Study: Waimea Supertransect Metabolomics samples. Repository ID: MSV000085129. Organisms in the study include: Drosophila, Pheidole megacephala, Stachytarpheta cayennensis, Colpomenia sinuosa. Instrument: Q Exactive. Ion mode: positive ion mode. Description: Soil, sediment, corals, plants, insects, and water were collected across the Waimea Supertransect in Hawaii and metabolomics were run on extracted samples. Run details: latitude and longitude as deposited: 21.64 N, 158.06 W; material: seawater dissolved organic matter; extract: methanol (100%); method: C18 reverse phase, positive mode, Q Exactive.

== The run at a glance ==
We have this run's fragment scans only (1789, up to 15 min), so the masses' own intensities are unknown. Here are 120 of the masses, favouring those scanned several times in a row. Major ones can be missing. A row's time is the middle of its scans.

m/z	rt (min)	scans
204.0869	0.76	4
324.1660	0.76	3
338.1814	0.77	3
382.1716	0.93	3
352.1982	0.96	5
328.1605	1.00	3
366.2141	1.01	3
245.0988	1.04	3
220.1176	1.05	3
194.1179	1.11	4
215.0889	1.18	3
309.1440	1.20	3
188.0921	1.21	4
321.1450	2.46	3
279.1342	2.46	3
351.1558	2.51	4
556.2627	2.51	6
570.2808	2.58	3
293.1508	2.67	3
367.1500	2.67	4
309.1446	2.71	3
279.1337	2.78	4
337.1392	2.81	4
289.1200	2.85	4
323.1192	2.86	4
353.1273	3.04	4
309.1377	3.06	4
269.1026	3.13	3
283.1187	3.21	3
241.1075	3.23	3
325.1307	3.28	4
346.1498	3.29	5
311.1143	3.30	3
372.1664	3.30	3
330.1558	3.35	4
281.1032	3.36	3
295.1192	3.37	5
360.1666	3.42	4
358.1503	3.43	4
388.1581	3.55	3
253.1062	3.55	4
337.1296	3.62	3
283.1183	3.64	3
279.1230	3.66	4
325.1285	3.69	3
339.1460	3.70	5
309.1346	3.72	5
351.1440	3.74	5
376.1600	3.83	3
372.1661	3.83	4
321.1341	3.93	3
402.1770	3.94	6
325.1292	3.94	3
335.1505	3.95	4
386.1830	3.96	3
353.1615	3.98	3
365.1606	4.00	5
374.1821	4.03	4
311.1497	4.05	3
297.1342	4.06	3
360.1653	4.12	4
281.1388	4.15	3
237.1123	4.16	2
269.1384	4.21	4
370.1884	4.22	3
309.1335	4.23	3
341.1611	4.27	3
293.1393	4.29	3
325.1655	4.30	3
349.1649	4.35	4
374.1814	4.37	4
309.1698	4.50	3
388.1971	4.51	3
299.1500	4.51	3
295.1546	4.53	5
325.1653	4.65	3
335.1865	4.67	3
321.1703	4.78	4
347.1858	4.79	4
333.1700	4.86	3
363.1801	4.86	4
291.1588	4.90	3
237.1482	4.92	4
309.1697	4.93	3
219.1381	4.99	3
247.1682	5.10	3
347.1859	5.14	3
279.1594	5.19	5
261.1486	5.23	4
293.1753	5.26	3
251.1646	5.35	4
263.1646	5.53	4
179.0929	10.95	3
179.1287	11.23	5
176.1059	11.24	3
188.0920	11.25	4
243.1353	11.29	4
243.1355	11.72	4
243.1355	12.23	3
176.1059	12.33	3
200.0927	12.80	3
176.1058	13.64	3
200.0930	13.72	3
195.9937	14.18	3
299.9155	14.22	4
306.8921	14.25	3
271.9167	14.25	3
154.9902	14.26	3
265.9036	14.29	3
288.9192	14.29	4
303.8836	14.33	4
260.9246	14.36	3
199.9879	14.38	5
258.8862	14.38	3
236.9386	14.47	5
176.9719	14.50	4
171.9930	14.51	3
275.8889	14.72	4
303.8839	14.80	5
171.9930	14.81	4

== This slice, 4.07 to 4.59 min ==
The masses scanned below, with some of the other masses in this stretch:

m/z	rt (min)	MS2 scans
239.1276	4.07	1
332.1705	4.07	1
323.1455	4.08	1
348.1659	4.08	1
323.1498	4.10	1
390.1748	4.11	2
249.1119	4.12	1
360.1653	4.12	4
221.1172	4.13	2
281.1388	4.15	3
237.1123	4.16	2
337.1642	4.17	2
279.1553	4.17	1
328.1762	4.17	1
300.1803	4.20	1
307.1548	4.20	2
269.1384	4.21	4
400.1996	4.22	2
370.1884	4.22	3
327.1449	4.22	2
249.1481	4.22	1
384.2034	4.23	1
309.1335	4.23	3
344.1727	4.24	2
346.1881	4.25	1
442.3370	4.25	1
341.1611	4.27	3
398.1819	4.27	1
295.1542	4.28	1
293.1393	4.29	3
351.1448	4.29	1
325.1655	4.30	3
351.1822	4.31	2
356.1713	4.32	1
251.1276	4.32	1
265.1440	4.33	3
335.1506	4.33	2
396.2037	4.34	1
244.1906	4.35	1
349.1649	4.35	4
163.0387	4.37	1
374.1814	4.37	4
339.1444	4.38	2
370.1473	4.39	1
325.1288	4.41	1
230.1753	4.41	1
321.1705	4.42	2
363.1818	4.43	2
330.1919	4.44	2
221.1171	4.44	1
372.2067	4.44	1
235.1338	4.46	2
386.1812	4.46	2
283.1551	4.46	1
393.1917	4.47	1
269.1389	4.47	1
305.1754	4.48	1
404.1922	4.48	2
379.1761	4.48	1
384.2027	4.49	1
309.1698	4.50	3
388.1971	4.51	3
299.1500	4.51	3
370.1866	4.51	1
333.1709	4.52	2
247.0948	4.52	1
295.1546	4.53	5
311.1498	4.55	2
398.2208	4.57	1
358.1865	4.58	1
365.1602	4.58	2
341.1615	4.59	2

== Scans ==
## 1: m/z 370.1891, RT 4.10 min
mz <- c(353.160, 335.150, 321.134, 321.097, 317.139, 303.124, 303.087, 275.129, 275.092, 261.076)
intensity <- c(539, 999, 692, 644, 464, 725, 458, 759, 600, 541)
Likely metal adduct ion. Confidence 0.62.

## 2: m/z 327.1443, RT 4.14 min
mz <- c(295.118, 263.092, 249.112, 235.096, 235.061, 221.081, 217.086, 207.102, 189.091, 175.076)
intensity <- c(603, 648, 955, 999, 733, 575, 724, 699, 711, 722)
Likely calcium adduct ion: CaC13H28O5Na+. Confidence 0.71.

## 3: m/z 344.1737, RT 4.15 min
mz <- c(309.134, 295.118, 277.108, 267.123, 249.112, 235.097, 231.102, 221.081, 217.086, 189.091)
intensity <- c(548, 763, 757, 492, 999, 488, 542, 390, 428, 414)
Likely calcium adduct ion: CaC13H31NO5Na+. Confidence 0.66.

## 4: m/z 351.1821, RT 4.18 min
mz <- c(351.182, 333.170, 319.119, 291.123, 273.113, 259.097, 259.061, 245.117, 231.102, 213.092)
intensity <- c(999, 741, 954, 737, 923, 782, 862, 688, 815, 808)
Composition C19H27O6+; not identified further. Confidence 0.97.
Peak assignments: m/z 231.102 C14H15O3+ (loss of C5H12O3) | m/z 245.117 C15H17O3+ (loss of C4H10O3) | m/z 273.113 C16H17O4+ | m/z 291.123 C16H19O5+ (loss of C3H8O) | m/z 333.170 C19H25O5+ (loss of H2O) | m/z 351.182 C19H27O6+ (precursor)

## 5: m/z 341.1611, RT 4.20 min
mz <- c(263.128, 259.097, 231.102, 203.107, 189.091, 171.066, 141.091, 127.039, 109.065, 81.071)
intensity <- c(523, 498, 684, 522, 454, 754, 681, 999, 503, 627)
Tentative composition C17H25O7+. Another ion of the same compound would help confirm this. Confidence 0.73.
Peak assignments: m/z 81.071 C6H9+ | m/z 109.065 C7H9O+ | m/z 127.039 C6H7O3+ | m/z 141.091 C8H13O2+ | m/z 171.066 C8H11O4+ (loss of C9H14O3) | m/z 189.091 C12H13O2+ (loss of C5H12O5) | m/z 203.107 C13H15O2+ (loss of C4H10O5) | m/z 231.102 C14H15O3+ | m/z 259.097 C15H15O4+ | m/z 263.128 C15H19O4+ (loss of C2H6O3)

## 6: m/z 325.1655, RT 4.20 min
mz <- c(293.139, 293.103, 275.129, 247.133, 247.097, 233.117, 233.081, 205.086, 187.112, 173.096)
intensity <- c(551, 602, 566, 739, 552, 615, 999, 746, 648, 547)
Ion C17H25O6+, likely [M+H]+ of C17H24O6; structure open. Confidence 0.80.
Peak assignments: m/z 173.096 C12H13O+ (loss of C5H12O5) | m/z 187.112 C13H15O+ (loss of C4H10O5) | m/z 205.086 C12H13O3+ (loss of C5H12O3) | m/z 233.117 C14H17O3+ (loss of C3H8O3) | m/z 247.097 C14H15O4+ | m/z 247.133 C15H19O3+ (loss of C2H6O3) | m/z 275.129 C16H19O4+ | m/z 293.139 C16H21O5+ (loss of CH4O)

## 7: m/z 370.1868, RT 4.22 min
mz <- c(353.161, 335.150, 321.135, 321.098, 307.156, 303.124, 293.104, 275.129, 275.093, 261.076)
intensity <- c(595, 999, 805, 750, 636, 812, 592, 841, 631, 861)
Likely metal adduct ion. Confidence 0.62.

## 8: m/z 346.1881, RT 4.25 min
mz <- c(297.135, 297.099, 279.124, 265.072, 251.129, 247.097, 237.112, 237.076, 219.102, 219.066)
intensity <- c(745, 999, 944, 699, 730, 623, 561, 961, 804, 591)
Likely calcium adduct ion: CaC13H33NO5Na+. Confidence 0.60.

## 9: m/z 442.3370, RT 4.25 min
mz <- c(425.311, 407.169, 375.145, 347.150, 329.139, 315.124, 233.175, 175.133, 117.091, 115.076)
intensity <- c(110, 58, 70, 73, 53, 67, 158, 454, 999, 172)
Tentatively PPG (7), CC(O)COC(C)COC(C)COC(C)COC(C)COC(C)COC(C)CO (C21H44O8, [M+NH4]+). Confidence 0.64. Class: Organooxygen compounds.
Chance of each structure for C21H44O8 [M+NH4]+: PPG (7), CC(O)COC(C)COC(C)COC(C)COC(C)COC(C)COC(C)CO, p=0.64 | CC(O)COCC(C)OCC(C)OCC(C)OCC(C)OCC(C)OCC(C)O, p=0.04 | not listed, p=0.32
Peak assignments: m/z 115.076 C6H11O2+ | m/z 117.091 C6H13O2+ | m/z 175.133 C9H19O3+ | m/z 233.175 C12H25O4+ | m/z 425.311 C21H45O8+ (loss of NH3)

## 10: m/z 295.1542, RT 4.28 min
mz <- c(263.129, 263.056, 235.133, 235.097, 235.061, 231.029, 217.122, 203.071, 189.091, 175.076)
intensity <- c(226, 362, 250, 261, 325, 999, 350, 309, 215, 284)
Composition C16H23O5+; not identified further. Confidence 0.96.
Peak assignments: m/z 175.076 C11H11O2+ (loss of C5H12O3) | m/z 189.091 C12H13O2+ (loss of C4H10O3) | m/z 217.122 C14H17O2+ (loss of C2H6O3) | m/z 235.097 C13H15O4+ (loss of C3H8O) | m/z 235.133 C14H19O3+ (loss of C2H4O2) | m/z 263.129 C15H19O4+ (loss of CH4O)

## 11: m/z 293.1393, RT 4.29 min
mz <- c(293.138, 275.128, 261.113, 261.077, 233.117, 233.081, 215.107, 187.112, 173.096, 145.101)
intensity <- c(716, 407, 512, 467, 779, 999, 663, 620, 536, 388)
Composition C16H21O5+; not identified further. Confidence 1.00.
Peak assignments: m/z 145.101 C11H13+ (loss of C5H8O5) | m/z 173.096 C12H13O+ (loss of C4H8O4) | m/z 187.112 C13H15O+ (loss of C3H6O4) | m/z 215.107 C14H15O2+ (loss of C2H6O3) | m/z 233.081 C13H13O4+ (loss of C3H8O) | m/z 233.117 C14H17O3+ (loss of C2H4O2) | m/z 261.113 C15H17O4+ (loss of CH4O) | m/z 275.128 C16H19O4+ (loss of H2O) | m/z 293.138 C16H21O5+ (precursor)

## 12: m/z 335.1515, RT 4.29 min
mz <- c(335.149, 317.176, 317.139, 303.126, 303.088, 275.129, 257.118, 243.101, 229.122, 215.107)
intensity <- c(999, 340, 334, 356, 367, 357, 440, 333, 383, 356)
Tentative composition C18H23O6+. This scan alone may not settle the call. Confidence 0.83.
Peak assignments: m/z 215.107 C14H15O2+ (loss of C4H8O4) | m/z 229.122 C15H17O2+ (loss of C3H6O4) | m/z 243.101 C15H15O3+ (loss of C3H8O3) | m/z 257.118 C16H17O3+ (loss of C2H6O3) | m/z 275.129 C16H19O4+ (loss of C2H4O2) | m/z 303.126 C17H19O5+ (loss of CH4O) | m/z 317.139 C18H21O5+ (loss of H2O) | m/z 335.149 C18H23O6+ (precursor)

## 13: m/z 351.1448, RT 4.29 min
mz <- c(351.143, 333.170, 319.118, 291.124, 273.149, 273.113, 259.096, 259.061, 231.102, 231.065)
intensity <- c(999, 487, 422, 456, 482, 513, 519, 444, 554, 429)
Tentative composition C18H23O7+. Confidence 0.65.
Peak assignments: m/z 231.065 C13H11O4+ (loss of C5H12O3) | m/z 231.102 C14H15O3+ (loss of C4H8O4) | m/z 259.096 C15H15O4+ (loss of C3H8O3) | m/z 273.113 C16H17O4+ (loss of C2H6O3) | m/z 273.149 C17H21O3+ (loss of CH2O4) | m/z 291.124 C16H19O5+ (loss of C2H4O2) | m/z 319.118 C17H19O6+ (loss of CH4O) | m/z 351.143 C18H23O7+ (precursor)

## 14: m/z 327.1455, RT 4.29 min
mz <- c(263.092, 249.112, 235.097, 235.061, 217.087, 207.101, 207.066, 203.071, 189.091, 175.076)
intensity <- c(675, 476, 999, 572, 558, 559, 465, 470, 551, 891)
Likely calcium adduct ion: CaC13H28O5Na+. Confidence 0.71.

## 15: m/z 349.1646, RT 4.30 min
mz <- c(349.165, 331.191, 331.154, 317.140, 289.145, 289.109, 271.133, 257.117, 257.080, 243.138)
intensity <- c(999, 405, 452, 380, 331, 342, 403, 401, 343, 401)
Composition C19H25O6+; not identified further. Confidence 1.00.
Peak assignments: m/z 243.138 C16H19O2+ (loss of C3H6O4) | m/z 257.117 C16H17O3+ (loss of C3H8O3) | m/z 271.133 C17H19O3+ (loss of C2H6O3) | m/z 289.109 C16H17O5+ (loss of C3H8O) | m/z 289.145 C17H21O4+ (loss of C2H4O2) | m/z 317.140 C18H21O5+ (loss of CH4O) | m/z 331.154 C19H23O5+ (loss of H2O) | m/z 349.165 C19H25O6+ (precursor)

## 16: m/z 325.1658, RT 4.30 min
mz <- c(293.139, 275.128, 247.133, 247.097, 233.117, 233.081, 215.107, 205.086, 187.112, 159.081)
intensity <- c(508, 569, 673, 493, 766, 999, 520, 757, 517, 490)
Ion C17H25O6+, likely [M+H]+ of C17H24O6; structure open. Confidence 0.81.
Peak assignments: m/z 159.081 C11H11O+ (loss of C6H14O5) | m/z 187.112 C13H15O+ (loss of C4H10O5) | m/z 205.086 C12H13O3+ (loss of C5H12O3) | m/z 215.107 C14H15O2+ | m/z 233.117 C14H17O3+ (loss of C3H8O3) | m/z 247.097 C14H15O4+ | m/z 247.133 C15H19O3+ (loss of C2H6O3) | m/z 275.128 C16H19O4+ | m/z 293.139 C16H21O5+ (loss of CH4O)

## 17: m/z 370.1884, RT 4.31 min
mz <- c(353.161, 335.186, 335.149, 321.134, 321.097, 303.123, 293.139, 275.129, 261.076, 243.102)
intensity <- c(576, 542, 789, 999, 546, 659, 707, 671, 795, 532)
Likely metal adduct ion. Confidence 0.62.

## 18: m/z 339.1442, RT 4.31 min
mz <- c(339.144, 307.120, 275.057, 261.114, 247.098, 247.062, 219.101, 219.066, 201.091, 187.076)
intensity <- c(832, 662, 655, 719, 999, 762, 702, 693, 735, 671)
Ion C17H23O7+, likely [M+H]+ of C17H22O7; structure open. Confidence 0.85.
Peak assignments: m/z 187.076 C12H11O2+ (loss of C5H12O5) | m/z 201.091 C13H13O2+ (loss of C4H10O5) | m/z 219.066 C12H11O4+ (loss of C5H12O3) | m/z 219.101 C13H15O3+ (loss of C4H8O4) | m/z 247.098 C14H15O4+ (loss of C3H8O3) | m/z 261.114 C15H17O4+ (loss of C2H6O3) | m/z 307.120 C16H19O6+ (loss of CH4O) | m/z 339.144 C17H23O7+ (precursor)

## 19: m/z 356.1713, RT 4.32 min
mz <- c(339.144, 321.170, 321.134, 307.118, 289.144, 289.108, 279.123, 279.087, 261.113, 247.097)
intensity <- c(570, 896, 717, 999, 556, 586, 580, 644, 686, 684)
Elutes with scan 18, and together they fit one molecule, C17H22O7, as [M+H]+ there and [M+NH4]+ here. That would make the ion C17H26NO7+.
Peak assignments: m/z 247.097 C14H15O4+ | m/z 261.113 C15H17O4+ | m/z 279.087 C14H15O6+ | m/z 279.123 C15H19O5+ (loss of C2H7NO2) | m/z 289.108 C16H17O5+ | m/z 307.118 C16H19O6+ | m/z 321.134 C17H21O6+ (loss of H2O + NH3) | m/z 339.144 C17H23O7+ (loss of NH3)

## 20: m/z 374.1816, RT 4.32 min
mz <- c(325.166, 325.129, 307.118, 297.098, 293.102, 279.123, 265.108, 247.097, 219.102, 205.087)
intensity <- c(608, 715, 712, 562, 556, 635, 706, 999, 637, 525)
Ion C17H28NO8+, likely [M+NH4]+ of C17H24O8; structure open. Confidence 0.98.
Peak assignments: m/z 205.087 C12H13O3+ | m/z 247.097 C14H15O4+ | m/z 265.108 C14H17O5+ | m/z 279.123 C15H19O5+ | m/z 293.102 C15H17O6+ | m/z 297.098 C14H17O7+ | m/z 307.118 C16H19O6+ | m/z 325.129 C16H21O7+

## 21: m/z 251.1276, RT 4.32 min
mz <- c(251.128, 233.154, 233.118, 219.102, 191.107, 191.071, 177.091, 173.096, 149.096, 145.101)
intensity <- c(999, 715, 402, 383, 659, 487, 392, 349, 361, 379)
Ion C14H19O4+, likely [M+H]+ of C14H18O4; structure open. Confidence 0.83.
Peak assignments: m/z 145.101 C11H13+ (loss of C3H6O4) | m/z 149.096 C10H13O+ (loss of C4H6O3) | m/z 173.096 C12H13O+ (loss of C2H6O3) | m/z 177.091 C11H13O2+ (loss of C3H6O2) | m/z 191.071 C11H11O3+ (loss of C3H8O) | m/z 191.107 C12H15O2+ (loss of C2H4O2) | m/z 219.102 C13H15O3+ (loss of CH4O) | m/z 233.118 C14H17O3+ (loss of H2O) | m/z 251.128 C14H19O4+ (precursor)

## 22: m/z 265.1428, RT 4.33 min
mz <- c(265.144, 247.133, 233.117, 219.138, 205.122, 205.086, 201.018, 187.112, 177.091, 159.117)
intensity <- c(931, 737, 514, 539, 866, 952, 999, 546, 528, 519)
Composition C15H21O4+; not identified further. Confidence 1.00.
Peak assignments: m/z 159.117 C12H15+ (loss of C3H6O4) | m/z 177.091 C11H13O2+ (loss of C4H8O2) | m/z 187.112 C13H15O+ (loss of C2H6O3) | m/z 205.086 C12H13O3+ (loss of C3H8O) | m/z 205.122 C13H17O2+ (loss of C2H4O2) | m/z 219.138 C14H19O2+ (loss of CH2O2) | m/z 233.117 C14H17O3+ (loss of CH4O) | m/z 247.133 C15H19O3+ (loss of H2O) | m/z 265.144 C15H21O4+ (precursor)

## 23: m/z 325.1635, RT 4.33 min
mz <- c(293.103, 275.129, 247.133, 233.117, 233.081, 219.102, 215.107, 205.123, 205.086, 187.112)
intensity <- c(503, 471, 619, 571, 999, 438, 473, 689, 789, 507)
Ion C17H25O6+, likely [M+H]+ of C17H24O6; structure open. Confidence 0.81.
Peak assignments: m/z 187.112 C13H15O+ (loss of C4H10O5) | m/z 205.086 C12H13O3+ (loss of C5H12O3) | m/z 205.123 C13H17O2+ (loss of C4H8O4) | m/z 215.107 C14H15O2+ | m/z 219.102 C13H15O3+ (loss of C4H10O3) | m/z 233.117 C14H17O3+ (loss of C3H8O3) | m/z 247.133 C15H19O3+ (loss of C2H6O3) | m/z 275.129 C16H19O4+

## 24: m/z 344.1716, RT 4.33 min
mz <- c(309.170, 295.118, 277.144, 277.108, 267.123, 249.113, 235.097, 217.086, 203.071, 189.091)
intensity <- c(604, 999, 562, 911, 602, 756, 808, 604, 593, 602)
Likely calcium adduct ion: CaC13H31NO5Na+. Confidence 0.66.

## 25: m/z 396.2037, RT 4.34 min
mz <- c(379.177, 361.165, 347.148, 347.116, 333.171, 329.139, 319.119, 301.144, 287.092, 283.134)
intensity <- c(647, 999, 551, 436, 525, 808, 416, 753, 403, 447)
Ion C20H30NO7+, likely [M+NH4]+ of C20H26O7; structure open. This scan alone may not settle the call. Confidence 0.84.
Peak assignments: m/z 283.134 C18H19O3+ | m/z 301.144 C18H21O4+ | m/z 319.119 C17H19O6+ | m/z 329.139 C19H21O5+ | m/z 333.171 C19H25O5+ (loss of CH5NO2) | m/z 347.148 C19H23O6+ | m/z 361.165 C20H25O6+ (loss of H2O + NH3) | m/z 379.177 C20H27O7+ (loss of NH3)

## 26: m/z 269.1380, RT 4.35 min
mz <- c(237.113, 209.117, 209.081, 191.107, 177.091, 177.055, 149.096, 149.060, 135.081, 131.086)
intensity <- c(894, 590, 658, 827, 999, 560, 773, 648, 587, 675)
Composition C14H21O5+; not identified further. This scan alone may not settle the call. Confidence 0.98.
Peak assignments: m/z 131.086 C10H11+ (loss of C4H10O5) | m/z 135.081 C9H11O+ (loss of C5H10O4) | m/z 149.060 C9H9O2+ (loss of C5H12O3) | m/z 149.096 C10H13O+ (loss of C4H8O4) | m/z 177.091 C11H13O2+ (loss of C3H8O3) | m/z 191.107 C12H15O2+ (loss of C2H6O3) | m/z 209.081 C11H13O4+ (loss of C3H8O) | m/z 209.117 C12H17O3+ (loss of C2H4O2) | m/z 237.113 C13H17O4+ (loss of CH4O)

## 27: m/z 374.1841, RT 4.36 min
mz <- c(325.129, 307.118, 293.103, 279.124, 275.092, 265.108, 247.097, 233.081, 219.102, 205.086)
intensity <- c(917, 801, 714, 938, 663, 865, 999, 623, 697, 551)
Ion C17H28NO8+, likely [M+NH4]+ of C17H24O8; structure open. Confidence 0.98.
Peak assignments: m/z 205.086 C12H13O3+ | m/z 247.097 C14H15O4+ | m/z 265.108 C14H17O5+ | m/z 275.092 C15H15O5+ | m/z 279.124 C15H19O5+ | m/z 293.103 C15H17O6+ | m/z 307.118 C16H19O6+ | m/z 325.129 C16H21O7+

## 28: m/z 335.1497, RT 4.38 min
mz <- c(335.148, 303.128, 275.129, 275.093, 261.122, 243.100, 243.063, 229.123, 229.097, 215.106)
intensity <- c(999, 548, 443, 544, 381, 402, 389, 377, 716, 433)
Ion C18H23O6+, likely [M+H]+ of C18H22O6; structure open. Confidence 0.77.
Peak assignments: m/z 215.106 C14H15O2+ (loss of C4H8O4) | m/z 229.123 C15H17O2+ (loss of C3H6O4) | m/z 275.093 C15H15O5+ (loss of C3H8O) | m/z 275.129 C16H19O4+ (loss of C2H4O2) | m/z 335.148 C18H23O6+ (precursor)

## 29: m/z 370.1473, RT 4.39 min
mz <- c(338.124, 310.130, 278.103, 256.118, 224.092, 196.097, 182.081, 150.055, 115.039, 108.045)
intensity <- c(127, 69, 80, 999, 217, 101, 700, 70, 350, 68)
Mass differences fit CH4O to 338.124, C6H10O4 to 224.092. Fragments with one fitting formula: 115.039 C5H7O3+. Candidate ion formulas, none certain: C17H24NO8+ 0.19.

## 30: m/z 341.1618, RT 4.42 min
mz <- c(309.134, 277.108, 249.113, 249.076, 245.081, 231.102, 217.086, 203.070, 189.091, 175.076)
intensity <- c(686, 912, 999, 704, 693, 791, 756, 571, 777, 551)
Ion C17H25O7+, likely [M+H]+ of C17H24O7; structure open. Confidence 0.94.
Peak assignments: m/z 175.076 C11H11O2+ (loss of C6H14O5) | m/z 189.091 C12H13O2+ (loss of C5H12O5) | m/z 231.102 C14H15O3+ | m/z 245.081 C14H13O4+ | m/z 249.113 C14H17O4+ (loss of C3H8O3) | m/z 277.108 C15H17O5+ | m/z 309.134 C16H21O6+ (loss of CH4O)

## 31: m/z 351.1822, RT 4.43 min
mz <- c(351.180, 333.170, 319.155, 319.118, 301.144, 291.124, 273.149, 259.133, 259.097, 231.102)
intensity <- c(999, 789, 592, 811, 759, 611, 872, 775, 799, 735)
Ion C19H27O6+, likely [M+H]+ of C19H26O6; structure open. Confidence 0.84.
Peak assignments: m/z 231.102 C14H15O3+ (loss of C5H12O3) | m/z 259.133 C16H19O3+ (loss of C3H8O3) | m/z 273.149 C17H21O3+ (loss of C2H6O3) | m/z 291.124 C16H19O5+ (loss of C3H8O) | m/z 301.144 C18H21O4+ | m/z 319.155 C18H23O5+ (loss of CH4O) | m/z 333.170 C19H25O5+ (loss of H2O) | m/z 351.180 C19H27O6+ (precursor)

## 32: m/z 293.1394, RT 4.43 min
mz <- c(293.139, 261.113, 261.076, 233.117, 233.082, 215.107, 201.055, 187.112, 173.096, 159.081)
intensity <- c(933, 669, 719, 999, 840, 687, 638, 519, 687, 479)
Composition C16H21O5+; not identified further. Confidence 1.00.
Peak assignments: m/z 159.081 C11H11O+ (loss of C5H10O4) | m/z 173.096 C12H13O+ (loss of C4H8O4) | m/z 187.112 C13H15O+ (loss of C3H6O4) | m/z 215.107 C14H15O2+ (loss of C2H6O3) | m/z 233.082 C13H13O4+ (loss of C3H8O) | m/z 233.117 C14H17O3+ (loss of C2H4O2) | m/z 261.113 C15H17O4+ (loss of CH4O) | m/z 293.139 C16H21O5+ (precursor)

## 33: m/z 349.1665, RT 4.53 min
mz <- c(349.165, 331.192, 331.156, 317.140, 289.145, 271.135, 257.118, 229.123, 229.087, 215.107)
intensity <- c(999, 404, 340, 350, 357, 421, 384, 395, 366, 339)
Composition C19H25O6+; not identified further. Confidence 1.00.
Peak assignments: m/z 215.107 C14H15O2+ (loss of C5H10O4) | m/z 229.087 C14H13O3+ (loss of C5H12O3) | m/z 229.123 C15H17O2+ (loss of C4H8O4) | m/z 257.118 C16H17O3+ (loss of C3H8O3) | m/z 271.135 C17H19O3+ (loss of C2H6O3) | m/z 289.145 C17H21O4+ (loss of C2H4O2) | m/z 317.140 C18H21O5+ (loss of CH4O) | m/z 331.156 C19H23O5+ (loss of H2O) | m/z 349.165 C19H25O6+ (precursor)

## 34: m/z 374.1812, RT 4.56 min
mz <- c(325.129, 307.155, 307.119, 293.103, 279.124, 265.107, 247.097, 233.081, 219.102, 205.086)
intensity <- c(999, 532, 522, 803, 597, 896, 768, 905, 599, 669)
Ion C17H28NO8+, likely [M+NH4]+ of C17H24O8; structure open. Confidence 0.96.
Peak assignments: m/z 205.086 C12H13O3+ | m/z 247.097 C14H15O4+ | m/z 265.107 C14H17O5+ | m/z 279.124 C15H19O5+ | m/z 293.103 C15H17O6+ | m/z 307.119 C16H19O6+ | m/z 325.129 C16H21O7+

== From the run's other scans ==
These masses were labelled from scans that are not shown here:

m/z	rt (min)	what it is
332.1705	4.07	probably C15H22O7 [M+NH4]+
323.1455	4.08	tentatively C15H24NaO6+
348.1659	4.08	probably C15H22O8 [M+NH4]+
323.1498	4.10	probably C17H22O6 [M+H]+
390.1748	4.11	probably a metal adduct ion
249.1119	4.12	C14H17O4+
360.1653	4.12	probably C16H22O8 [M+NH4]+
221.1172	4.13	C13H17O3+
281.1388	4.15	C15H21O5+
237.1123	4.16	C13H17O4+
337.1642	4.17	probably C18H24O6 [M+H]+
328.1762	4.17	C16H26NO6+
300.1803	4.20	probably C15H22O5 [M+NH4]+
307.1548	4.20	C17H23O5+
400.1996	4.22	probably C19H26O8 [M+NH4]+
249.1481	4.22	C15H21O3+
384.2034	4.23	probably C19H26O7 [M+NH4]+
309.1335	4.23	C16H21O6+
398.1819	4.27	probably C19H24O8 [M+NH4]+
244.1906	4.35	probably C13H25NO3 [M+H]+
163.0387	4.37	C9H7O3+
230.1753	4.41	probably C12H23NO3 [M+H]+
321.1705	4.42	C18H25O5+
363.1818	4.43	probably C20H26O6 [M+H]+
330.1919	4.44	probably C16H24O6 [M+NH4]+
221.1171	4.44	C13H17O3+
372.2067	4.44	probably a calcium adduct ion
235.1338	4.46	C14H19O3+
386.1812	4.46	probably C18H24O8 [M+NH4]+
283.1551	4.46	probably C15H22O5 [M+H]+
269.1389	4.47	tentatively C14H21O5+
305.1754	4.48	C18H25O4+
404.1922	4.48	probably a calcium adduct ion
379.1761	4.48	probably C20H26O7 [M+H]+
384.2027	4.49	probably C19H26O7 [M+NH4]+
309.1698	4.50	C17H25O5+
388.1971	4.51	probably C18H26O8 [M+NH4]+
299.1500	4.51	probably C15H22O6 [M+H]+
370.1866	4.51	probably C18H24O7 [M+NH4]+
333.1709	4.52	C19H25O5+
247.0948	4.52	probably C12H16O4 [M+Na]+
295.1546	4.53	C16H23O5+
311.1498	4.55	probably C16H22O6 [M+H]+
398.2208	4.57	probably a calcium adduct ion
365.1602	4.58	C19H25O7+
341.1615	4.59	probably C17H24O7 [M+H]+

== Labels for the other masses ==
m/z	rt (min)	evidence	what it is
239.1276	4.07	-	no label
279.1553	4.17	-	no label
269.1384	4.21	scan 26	probably C14H21O5+
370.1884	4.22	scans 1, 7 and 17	probably a metal adduct ion
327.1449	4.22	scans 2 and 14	probably a calcium adduct ion
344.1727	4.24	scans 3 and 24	probably a calcium adduct ion
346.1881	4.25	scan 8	probably a calcium adduct ion
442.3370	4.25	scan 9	tentatively PPG (7), C21H44O8 [M+NH4]+, usually a lab contaminant
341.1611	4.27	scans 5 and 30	probably C17H24O7 [M+H]+
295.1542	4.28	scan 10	C16H23O5+
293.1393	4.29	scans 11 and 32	C16H21O5+
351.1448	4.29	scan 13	tentatively C18H23O7+
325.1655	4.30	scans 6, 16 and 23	probably C17H24O6 [M+H]+
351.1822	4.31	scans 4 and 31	probably C19H26O6 [M+H]+
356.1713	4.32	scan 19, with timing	probably [M+NH4]+ of the molecule that gives 339.1444 (C17H22O7)
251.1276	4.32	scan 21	probably C14H18O4 [M+H]+
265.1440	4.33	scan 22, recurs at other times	C15H21O4+ (perhaps background, or a peak's tail)
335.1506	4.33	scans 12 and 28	probably C18H22O6 [M+H]+
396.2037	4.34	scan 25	probably C20H26O7 [M+NH4]+
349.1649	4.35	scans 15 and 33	C19H25O6+
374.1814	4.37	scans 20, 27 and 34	probably C17H24O8 [M+NH4]+
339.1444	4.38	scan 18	probably C17H22O7 [M+H]+
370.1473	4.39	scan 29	no label
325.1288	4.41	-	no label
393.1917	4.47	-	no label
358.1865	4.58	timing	probably [M+NH4]+ of the molecule that gives 341.1615 (C17H24O7)

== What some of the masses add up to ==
- At 4.38 min, 2 masses probably come from one molecule, C17H22O7: 339.1444 [M+H]+ and 356.1713 [M+NH4]+.
- At 4.59 min, 2 masses probably come from one molecule, C17H24O7: 341.1615 [M+H]+ and 358.1865 [M+NH4]+.